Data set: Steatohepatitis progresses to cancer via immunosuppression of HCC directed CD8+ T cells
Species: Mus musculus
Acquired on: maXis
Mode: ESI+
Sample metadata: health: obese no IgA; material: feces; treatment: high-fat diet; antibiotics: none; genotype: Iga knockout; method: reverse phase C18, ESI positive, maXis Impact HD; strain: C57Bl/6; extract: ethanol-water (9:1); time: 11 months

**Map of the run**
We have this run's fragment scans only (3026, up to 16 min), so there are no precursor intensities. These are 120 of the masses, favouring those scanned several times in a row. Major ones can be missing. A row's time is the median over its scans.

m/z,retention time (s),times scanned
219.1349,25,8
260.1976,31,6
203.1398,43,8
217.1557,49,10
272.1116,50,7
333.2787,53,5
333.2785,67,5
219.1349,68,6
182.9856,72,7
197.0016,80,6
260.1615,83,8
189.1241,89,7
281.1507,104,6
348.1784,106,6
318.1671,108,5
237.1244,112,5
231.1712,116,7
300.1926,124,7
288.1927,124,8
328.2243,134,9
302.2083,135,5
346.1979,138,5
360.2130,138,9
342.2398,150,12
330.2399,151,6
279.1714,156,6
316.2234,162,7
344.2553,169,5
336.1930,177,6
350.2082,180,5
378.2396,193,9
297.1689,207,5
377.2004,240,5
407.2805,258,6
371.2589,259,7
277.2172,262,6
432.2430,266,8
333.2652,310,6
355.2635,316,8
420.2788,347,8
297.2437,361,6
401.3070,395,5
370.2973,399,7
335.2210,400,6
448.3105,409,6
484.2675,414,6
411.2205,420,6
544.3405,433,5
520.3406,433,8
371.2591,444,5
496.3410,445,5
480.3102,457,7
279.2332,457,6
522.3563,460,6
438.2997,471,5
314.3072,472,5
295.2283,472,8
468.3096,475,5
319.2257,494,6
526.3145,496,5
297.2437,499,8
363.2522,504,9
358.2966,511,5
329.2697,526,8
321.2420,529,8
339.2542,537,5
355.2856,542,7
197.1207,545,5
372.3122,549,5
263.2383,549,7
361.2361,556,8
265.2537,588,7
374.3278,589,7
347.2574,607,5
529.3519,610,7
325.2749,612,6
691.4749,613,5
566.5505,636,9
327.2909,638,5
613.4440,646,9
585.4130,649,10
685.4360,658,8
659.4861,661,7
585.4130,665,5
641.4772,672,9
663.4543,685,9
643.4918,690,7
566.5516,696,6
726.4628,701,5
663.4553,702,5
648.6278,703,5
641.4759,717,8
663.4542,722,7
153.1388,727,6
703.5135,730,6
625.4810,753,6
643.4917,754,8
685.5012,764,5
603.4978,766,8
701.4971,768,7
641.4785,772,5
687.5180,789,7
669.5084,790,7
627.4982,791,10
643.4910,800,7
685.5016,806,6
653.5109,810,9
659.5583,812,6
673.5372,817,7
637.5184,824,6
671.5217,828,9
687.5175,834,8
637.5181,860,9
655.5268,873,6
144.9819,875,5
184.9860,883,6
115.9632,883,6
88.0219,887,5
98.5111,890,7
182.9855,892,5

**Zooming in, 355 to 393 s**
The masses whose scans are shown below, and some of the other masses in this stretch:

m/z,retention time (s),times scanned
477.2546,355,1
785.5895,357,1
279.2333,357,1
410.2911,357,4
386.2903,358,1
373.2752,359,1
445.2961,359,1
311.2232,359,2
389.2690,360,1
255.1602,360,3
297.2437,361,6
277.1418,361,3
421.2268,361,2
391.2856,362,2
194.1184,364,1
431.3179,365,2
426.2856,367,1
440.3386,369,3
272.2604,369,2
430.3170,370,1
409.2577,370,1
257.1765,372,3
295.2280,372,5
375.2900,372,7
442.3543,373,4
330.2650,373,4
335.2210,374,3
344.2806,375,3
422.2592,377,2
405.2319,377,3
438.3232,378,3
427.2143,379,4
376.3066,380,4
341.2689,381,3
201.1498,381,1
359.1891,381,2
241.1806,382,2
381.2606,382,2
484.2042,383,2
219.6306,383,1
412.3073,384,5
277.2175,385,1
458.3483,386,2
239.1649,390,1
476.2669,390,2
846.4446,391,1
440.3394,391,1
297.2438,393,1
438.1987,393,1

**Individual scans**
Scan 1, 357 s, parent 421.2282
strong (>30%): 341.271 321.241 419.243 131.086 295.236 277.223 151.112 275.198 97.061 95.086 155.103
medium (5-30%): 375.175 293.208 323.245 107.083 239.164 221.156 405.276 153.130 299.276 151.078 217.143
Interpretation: Precursor loses SO3 to 341.271. Fragments with one fitting formula: 131.086 C10H11+, 95.086 C7H11+. No confident formula. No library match.

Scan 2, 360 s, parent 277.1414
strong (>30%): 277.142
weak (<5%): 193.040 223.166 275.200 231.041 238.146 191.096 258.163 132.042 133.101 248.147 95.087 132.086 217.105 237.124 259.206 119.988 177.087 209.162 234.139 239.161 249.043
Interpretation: Ion formula probably C14H22NaO4+. A better scan would help confirm this.

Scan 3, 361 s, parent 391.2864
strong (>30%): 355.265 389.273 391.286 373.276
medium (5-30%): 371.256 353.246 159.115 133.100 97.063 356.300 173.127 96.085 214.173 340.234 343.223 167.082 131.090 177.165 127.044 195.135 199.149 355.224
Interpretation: Ion formula C24H39O4+; adduct and structure open.

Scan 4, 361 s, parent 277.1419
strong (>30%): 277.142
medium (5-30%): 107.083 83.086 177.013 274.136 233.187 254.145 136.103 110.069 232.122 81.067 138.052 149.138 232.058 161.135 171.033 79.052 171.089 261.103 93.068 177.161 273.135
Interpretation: Ion formula probably C14H22NaO4+.

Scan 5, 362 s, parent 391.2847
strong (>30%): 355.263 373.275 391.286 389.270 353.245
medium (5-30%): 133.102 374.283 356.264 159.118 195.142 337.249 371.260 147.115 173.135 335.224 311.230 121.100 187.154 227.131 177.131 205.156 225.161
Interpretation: Ion formula C24H39O4+; adduct and structure open.
Assigned peaks:
- m/z 391.286 C24H39O4+ (precursor)
- m/z 374.283 C24H38O3+•
- m/z 373.275 C24H37O3+ (H2O lost)
- m/z 355.263 C24H35O2+ (2 H2O lost)
- m/z 335.224 C20H31O4+ (C4H8 lost)
- m/z 133.102 C10H13+

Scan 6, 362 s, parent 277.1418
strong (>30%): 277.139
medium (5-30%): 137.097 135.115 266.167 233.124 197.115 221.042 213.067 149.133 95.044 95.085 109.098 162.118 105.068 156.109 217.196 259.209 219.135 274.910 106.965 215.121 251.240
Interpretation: Ion formula probably C14H22NaO4+.

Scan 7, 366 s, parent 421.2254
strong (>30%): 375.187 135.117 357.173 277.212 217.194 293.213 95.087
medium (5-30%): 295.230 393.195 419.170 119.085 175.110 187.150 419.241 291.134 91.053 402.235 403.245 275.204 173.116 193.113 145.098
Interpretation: Precursor loses C2H4 to 393.195. Fragments with one fitting formula: 135.117 C10H15+, 95.087 C7H11+. No confident formula. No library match.

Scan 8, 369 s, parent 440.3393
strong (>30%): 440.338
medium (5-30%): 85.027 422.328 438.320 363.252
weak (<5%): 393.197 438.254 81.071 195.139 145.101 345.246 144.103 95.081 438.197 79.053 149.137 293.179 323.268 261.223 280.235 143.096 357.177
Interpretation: acylcarnitine; CAR 18:2;O; C25H45NO5; [M+H]+. The places of the oxygens and of any double bond are not determined.
Assigned peaks:
- m/z 440.338 C25H46NO5+ (precursor)
- m/z 422.328 C25H44NO4+ (H2O lost)
- m/z 363.252 C22H35O4+
- m/z 261.223 C18H29O+
- m/z 195.139 C12H19O2+
- m/z 145.101 C11H13+
- m/z 144.103 C7H14NO2+

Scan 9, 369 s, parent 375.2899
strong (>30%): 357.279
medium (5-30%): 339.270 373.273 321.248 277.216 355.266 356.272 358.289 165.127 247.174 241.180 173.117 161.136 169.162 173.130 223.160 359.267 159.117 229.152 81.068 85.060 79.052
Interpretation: Ion formula C24H39O3+; adduct and structure open.
Assigned peaks:
- m/z 358.289 C24H38O2+•
- m/z 357.279 C24H37O2+ (H2O lost)
- m/z 356.272 C24H36O2+•
- m/z 339.270 C24H35O+ (2 H2O lost)
- m/z 277.216 C18H29O2+ (C6H10O lost)
- m/z 241.180 C14H25O3+
- m/z 173.117 C9H17O3+
- m/z 165.127 C11H17O+
- m/z 159.117 C12H15+

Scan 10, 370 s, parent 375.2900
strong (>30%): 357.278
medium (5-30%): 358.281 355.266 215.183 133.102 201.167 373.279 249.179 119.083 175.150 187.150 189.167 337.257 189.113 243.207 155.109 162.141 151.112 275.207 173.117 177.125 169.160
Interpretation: Ion formula C24H39O3+; adduct and structure open.
Assigned peaks:
- m/z 357.278 C24H37O2+ (H2O lost)
- m/z 173.117 C9H17O3+
- m/z 169.160 C11H21O+
- m/z 151.112 C10H15O+
- m/z 133.102 C10H13+

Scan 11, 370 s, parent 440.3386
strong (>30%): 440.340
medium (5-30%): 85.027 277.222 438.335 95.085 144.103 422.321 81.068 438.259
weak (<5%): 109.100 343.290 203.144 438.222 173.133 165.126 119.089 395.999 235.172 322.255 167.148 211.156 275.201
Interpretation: [M+H]+ of CAR 18:2;O, C25H45NO5 (rule-based lipid annotation). Only the carbons, unsaturation and extra oxygens of the chain are known.
Assigned peaks:
- m/z 322.255 C23H32N+
- m/z 203.144 C14H19O+
- m/z 173.133 C13H17+
- m/z 109.100 C8H13+
- m/z 95.085 C7H11+

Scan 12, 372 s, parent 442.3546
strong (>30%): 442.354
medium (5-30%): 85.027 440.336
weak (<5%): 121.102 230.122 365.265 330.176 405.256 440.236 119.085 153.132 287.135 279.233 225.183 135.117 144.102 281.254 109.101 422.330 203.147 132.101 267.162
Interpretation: Level 3: CAR 18:1;O | C25H47NO5 | [M+H]+.
Assigned peaks:
- m/z 442.354 C25H48NO5+ (precursor)
- m/z 279.233 C18H31O2+
- m/z 144.102 C7H14NO2+
- m/z 135.117 C10H15+
- m/z 121.102 C9H13+
- m/z 119.085 C9H11+
- m/z 109.101 C8H13+

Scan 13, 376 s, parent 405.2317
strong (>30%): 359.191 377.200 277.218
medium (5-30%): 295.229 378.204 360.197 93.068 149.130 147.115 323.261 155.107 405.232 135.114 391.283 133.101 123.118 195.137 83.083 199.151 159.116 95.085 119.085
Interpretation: Ion formula probably C20H37O6S+. This ion alone may not settle the call.
Assigned peaks:
- m/z 405.232 C20H37O6S+ (precursor)
- m/z 377.200 C18H33O6S+ (C2H4 lost)
- m/z 359.191 C18H31O5S+ (C2H6O lost)
- m/z 199.151 C12H23S+
- m/z 195.137 C12H19O2+
- m/z 159.116 C12H15+
- m/z 155.107 C9H15O2+
- m/z 133.101 C10H13+
- m/z 123.118 C9H15+
- m/z 119.085 C9H11+
- m/z 95.085 C7H11+

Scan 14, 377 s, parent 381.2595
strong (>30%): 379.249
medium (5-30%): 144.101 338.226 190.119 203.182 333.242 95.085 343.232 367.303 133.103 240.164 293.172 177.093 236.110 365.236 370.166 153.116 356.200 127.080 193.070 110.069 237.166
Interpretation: Fragments with one fitting formula: 95.085 C7H11+. No confident formula. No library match.

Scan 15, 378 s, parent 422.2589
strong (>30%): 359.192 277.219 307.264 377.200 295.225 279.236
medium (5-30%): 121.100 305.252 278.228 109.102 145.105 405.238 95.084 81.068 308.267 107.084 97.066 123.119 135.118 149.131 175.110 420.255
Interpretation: Ion formula probably C20H40NO6S+. This ion alone may not settle the call.

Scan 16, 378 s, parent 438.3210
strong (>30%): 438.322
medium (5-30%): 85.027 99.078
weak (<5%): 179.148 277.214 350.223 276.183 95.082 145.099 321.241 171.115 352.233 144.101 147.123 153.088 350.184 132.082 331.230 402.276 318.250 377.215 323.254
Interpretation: Level 3: CAR 18:3;O | C25H43NO5 | [M+H]+. The places of the oxygens and of any double bond are not determined.
Assigned peaks:
- m/z 438.322 C25H44NO5+ (precursor)
- m/z 402.276 C25H38O4+•
- m/z 321.241 C20H33O3+
- m/z 144.101 C7H14NO2+
- m/z 132.082 C9H10N+
- m/z 85.027 C4H5O2+

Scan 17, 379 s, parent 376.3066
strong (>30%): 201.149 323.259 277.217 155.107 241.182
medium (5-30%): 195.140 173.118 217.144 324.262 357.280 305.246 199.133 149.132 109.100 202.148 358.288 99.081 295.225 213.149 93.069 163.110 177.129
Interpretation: Likely formula C20H38O5 ([M+NH4]+, ion C20H42NO5+).
Assigned peaks:
- m/z 323.259 C20H35O3+ (2 H2O + NH3 lost)
- m/z 305.246 C20H33O2+
- m/z 295.225 C18H31O3+
- m/z 277.217 C18H29O2+
- m/z 217.144 C11H21O4+
- m/z 201.149 C11H21O3+
- m/z 199.133 C11H19O3+
- m/z 173.118 C9H17O3+
- m/z 155.107 C9H15O2+
- m/z 149.132 C11H17+
- m/z 99.081 C6H11O+
- m/z 93.069 C7H9+

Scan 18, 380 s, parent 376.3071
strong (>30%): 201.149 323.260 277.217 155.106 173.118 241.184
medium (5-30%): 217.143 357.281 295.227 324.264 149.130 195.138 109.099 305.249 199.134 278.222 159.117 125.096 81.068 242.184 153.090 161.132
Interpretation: Likely formula C20H38O5 ([M+NH4]+, ion C20H42NO5+).
Assigned peaks:
- m/z 323.260 C20H35O3+ (2 H2O + NH3 lost)
- m/z 305.249 C20H33O2+
- m/z 295.227 C18H31O3+
- m/z 277.217 C18H29O2+
- m/z 217.143 C11H21O4+
- m/z 201.149 C11H21O3+
- m/z 199.134 C11H19O3+
- m/z 195.138 C12H19O2+
- m/z 173.118 C9H17O3+
- m/z 161.132 C12H17+
- m/z 159.117 C12H15+
- m/z 155.106 C9H15O2+
- m/z 153.090 C9H13O2+
- m/z 125.096 C8H13O+

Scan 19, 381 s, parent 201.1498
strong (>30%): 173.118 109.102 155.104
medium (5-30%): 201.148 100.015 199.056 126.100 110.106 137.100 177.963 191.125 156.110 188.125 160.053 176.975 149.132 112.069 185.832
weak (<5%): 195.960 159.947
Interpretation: Ion formula probably C11H21O3+. Possibly formed in the source.
Assigned peaks:
- m/z 201.148 C11H21O3+ (precursor)
- m/z 173.118 C9H17O3+ (C2H4 lost)
- m/z 109.102 C8H13+ (C3H8O3 lost)

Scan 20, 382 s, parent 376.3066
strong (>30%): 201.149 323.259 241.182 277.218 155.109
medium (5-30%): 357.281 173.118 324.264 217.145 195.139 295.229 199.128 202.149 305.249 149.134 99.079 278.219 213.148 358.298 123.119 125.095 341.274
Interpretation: Likely formula C20H38O5 ([M+NH4]+, ion C20H42NO5+).
Assigned peaks:
- m/z 323.259 C20H35O3+ (2 H2O + NH3 lost)
- m/z 305.249 C20H33O2+
- m/z 277.218 C18H29O2+
- m/z 217.145 C11H21O4+
- m/z 201.149 C11H21O3+
- m/z 195.139 C12H19O2+
- m/z 173.118 C9H17O3+
- m/z 125.095 C8H13O+

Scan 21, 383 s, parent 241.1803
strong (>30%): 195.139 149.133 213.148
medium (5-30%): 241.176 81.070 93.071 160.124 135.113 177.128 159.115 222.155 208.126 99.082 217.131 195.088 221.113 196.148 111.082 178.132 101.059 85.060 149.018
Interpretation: Ion formula probably C14H25O3+.
Assigned peaks:
- m/z 213.148 C12H21O3+ (C2H4 lost)
- m/z 195.139 C12H19O2+ (C2H6O lost)
- m/z 177.128 C12H17O+
- m/z 160.124 C12H16+•
- m/z 149.133 C11H17+ (C3H8O3 lost)
- m/z 101.059 C5H9O2+
- m/z 93.071 C7H9+
- m/z 81.070 C6H9+

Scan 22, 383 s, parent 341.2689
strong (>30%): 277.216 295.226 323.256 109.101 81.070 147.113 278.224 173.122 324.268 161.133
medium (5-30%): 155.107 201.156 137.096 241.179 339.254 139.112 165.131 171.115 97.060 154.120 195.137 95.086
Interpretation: Elutes with scan 17, and together they fit one molecule, C20H38O5, as [M+NH4]+ there and [M+H-H2O]+ here. The ion is then C20H37O4+.
Assigned peaks:
- m/z 323.256 C20H35O3+ (H2O lost)
- m/z 295.226 C18H31O3+ (C2H6O lost)
- m/z 278.224 C18H30O2+•
- m/z 277.216 C18H29O2+
- m/z 241.179 C14H25O3+
- m/z 195.137 C12H19O2+
- m/z 161.133 C12H17+
- m/z 155.107 C9H15O2+
- m/z 139.112 C9H15O+
- m/z 137.096 C9H13O+
- m/z 109.101 C8H13+
- m/z 95.086 C7H11+
- m/z 81.070 C6H9+

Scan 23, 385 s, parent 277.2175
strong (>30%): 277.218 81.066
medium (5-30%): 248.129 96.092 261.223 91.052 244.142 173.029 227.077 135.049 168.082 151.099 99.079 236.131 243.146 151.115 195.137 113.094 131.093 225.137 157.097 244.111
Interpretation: Ion formula probably C18H29O2+. Some main peaks are unassigned, so the spectrum may be mixed.

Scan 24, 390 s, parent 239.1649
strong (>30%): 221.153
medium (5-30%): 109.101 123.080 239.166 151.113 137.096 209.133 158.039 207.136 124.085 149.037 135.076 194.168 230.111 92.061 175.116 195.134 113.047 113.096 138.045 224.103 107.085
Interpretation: Likely formula C14H22O3 ([M+H]+, ion C14H23O3+).
Assigned peaks:
- m/z 239.166 C14H23O3+ (precursor)
- m/z 221.153 C14H21O2+ (H2O lost)
- m/z 151.113 C10H15O+ (C4H8O2 lost)
- m/z 137.096 C9H13O+
- m/z 123.080 C8H11O+
- m/z 113.096 C7H13O+
- m/z 109.101 C8H13+
- m/z 107.085 C8H11+

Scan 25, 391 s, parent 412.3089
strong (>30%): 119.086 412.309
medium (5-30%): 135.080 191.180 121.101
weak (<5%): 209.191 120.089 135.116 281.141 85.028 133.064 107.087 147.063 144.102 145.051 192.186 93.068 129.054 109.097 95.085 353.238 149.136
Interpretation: Ion formula C23H42NO5+; adduct and structure open.
Assigned peaks:
- m/z 412.309 C23H42NO5+ (precursor)
- m/z 209.191 C14H25O+
- m/z 191.180 C14H23+
- m/z 135.080 C9H11O+
- m/z 121.101 C9H13+
- m/z 119.086 C9H11+

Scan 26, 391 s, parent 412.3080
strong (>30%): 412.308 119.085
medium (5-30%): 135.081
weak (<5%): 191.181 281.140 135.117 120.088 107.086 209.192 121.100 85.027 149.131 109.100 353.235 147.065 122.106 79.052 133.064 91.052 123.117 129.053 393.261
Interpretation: Ion formula C23H42NO5+; adduct and structure open.
Assigned peaks:
- m/z 412.308 C23H42NO5+ (precursor)
- m/z 135.117 C10H15+
- m/z 135.081 C9H11O+
- m/z 119.085 C9H11+

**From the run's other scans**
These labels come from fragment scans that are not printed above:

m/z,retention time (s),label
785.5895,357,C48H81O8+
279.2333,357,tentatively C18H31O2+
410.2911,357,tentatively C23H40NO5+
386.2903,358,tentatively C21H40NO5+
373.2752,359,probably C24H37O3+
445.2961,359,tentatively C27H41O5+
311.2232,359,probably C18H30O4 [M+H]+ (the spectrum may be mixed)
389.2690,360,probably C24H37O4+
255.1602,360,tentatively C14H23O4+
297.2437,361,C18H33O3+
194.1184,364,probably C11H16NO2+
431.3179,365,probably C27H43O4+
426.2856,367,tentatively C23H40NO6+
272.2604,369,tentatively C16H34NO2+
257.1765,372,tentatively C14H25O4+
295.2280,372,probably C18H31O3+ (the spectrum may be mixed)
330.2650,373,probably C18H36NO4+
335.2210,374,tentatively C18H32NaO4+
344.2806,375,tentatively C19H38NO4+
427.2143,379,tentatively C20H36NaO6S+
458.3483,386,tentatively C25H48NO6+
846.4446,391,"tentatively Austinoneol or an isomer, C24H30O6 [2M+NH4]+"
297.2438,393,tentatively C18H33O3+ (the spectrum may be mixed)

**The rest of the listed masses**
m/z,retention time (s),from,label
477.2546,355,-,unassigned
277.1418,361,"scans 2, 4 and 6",tentatively C14H22NaO4+
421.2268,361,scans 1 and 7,unassigned
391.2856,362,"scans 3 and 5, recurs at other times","probably C24H39O4+ (perhaps background, or a peak's tail)"
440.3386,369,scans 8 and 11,"CAR 18:2;O, C25H45NO5 [M+H]+"
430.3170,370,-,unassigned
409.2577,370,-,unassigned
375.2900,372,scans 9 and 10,C24H39O3+
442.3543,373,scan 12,"CAR 18:1;O, C25H47NO5 [M+H]+"
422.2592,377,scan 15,tentatively C20H40NO6S+
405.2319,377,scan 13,tentatively C20H37O6S+
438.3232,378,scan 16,"CAR 18:3;O, C25H43NO5 [M+H]+"
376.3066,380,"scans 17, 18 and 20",probably C20H38O5 [M+NH4]+
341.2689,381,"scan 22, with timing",probably [M+H-H2O]+ of the molecule that gives 376.3066 (C20H38O5)
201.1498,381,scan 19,tentatively C11H21O3+
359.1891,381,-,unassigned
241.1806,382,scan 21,tentatively C14H25O3+
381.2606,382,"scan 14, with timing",probably [M+Na]+ of the molecule that gives 376.3066 (C20H38O5)
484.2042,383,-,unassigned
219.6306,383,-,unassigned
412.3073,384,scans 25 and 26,C23H42NO5+
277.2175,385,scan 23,tentatively C18H29O2+ (the spectrum may be mixed)
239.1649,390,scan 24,probably C14H22O3 [M+H]+
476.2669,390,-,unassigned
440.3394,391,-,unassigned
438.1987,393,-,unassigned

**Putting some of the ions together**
- At 380 s, 3 masses probably come from one molecule, C20H38O5: 376.3066 [M+NH4]+, 381.2606 [M+Na]+ and 341.2689 [M+H-H2O]+.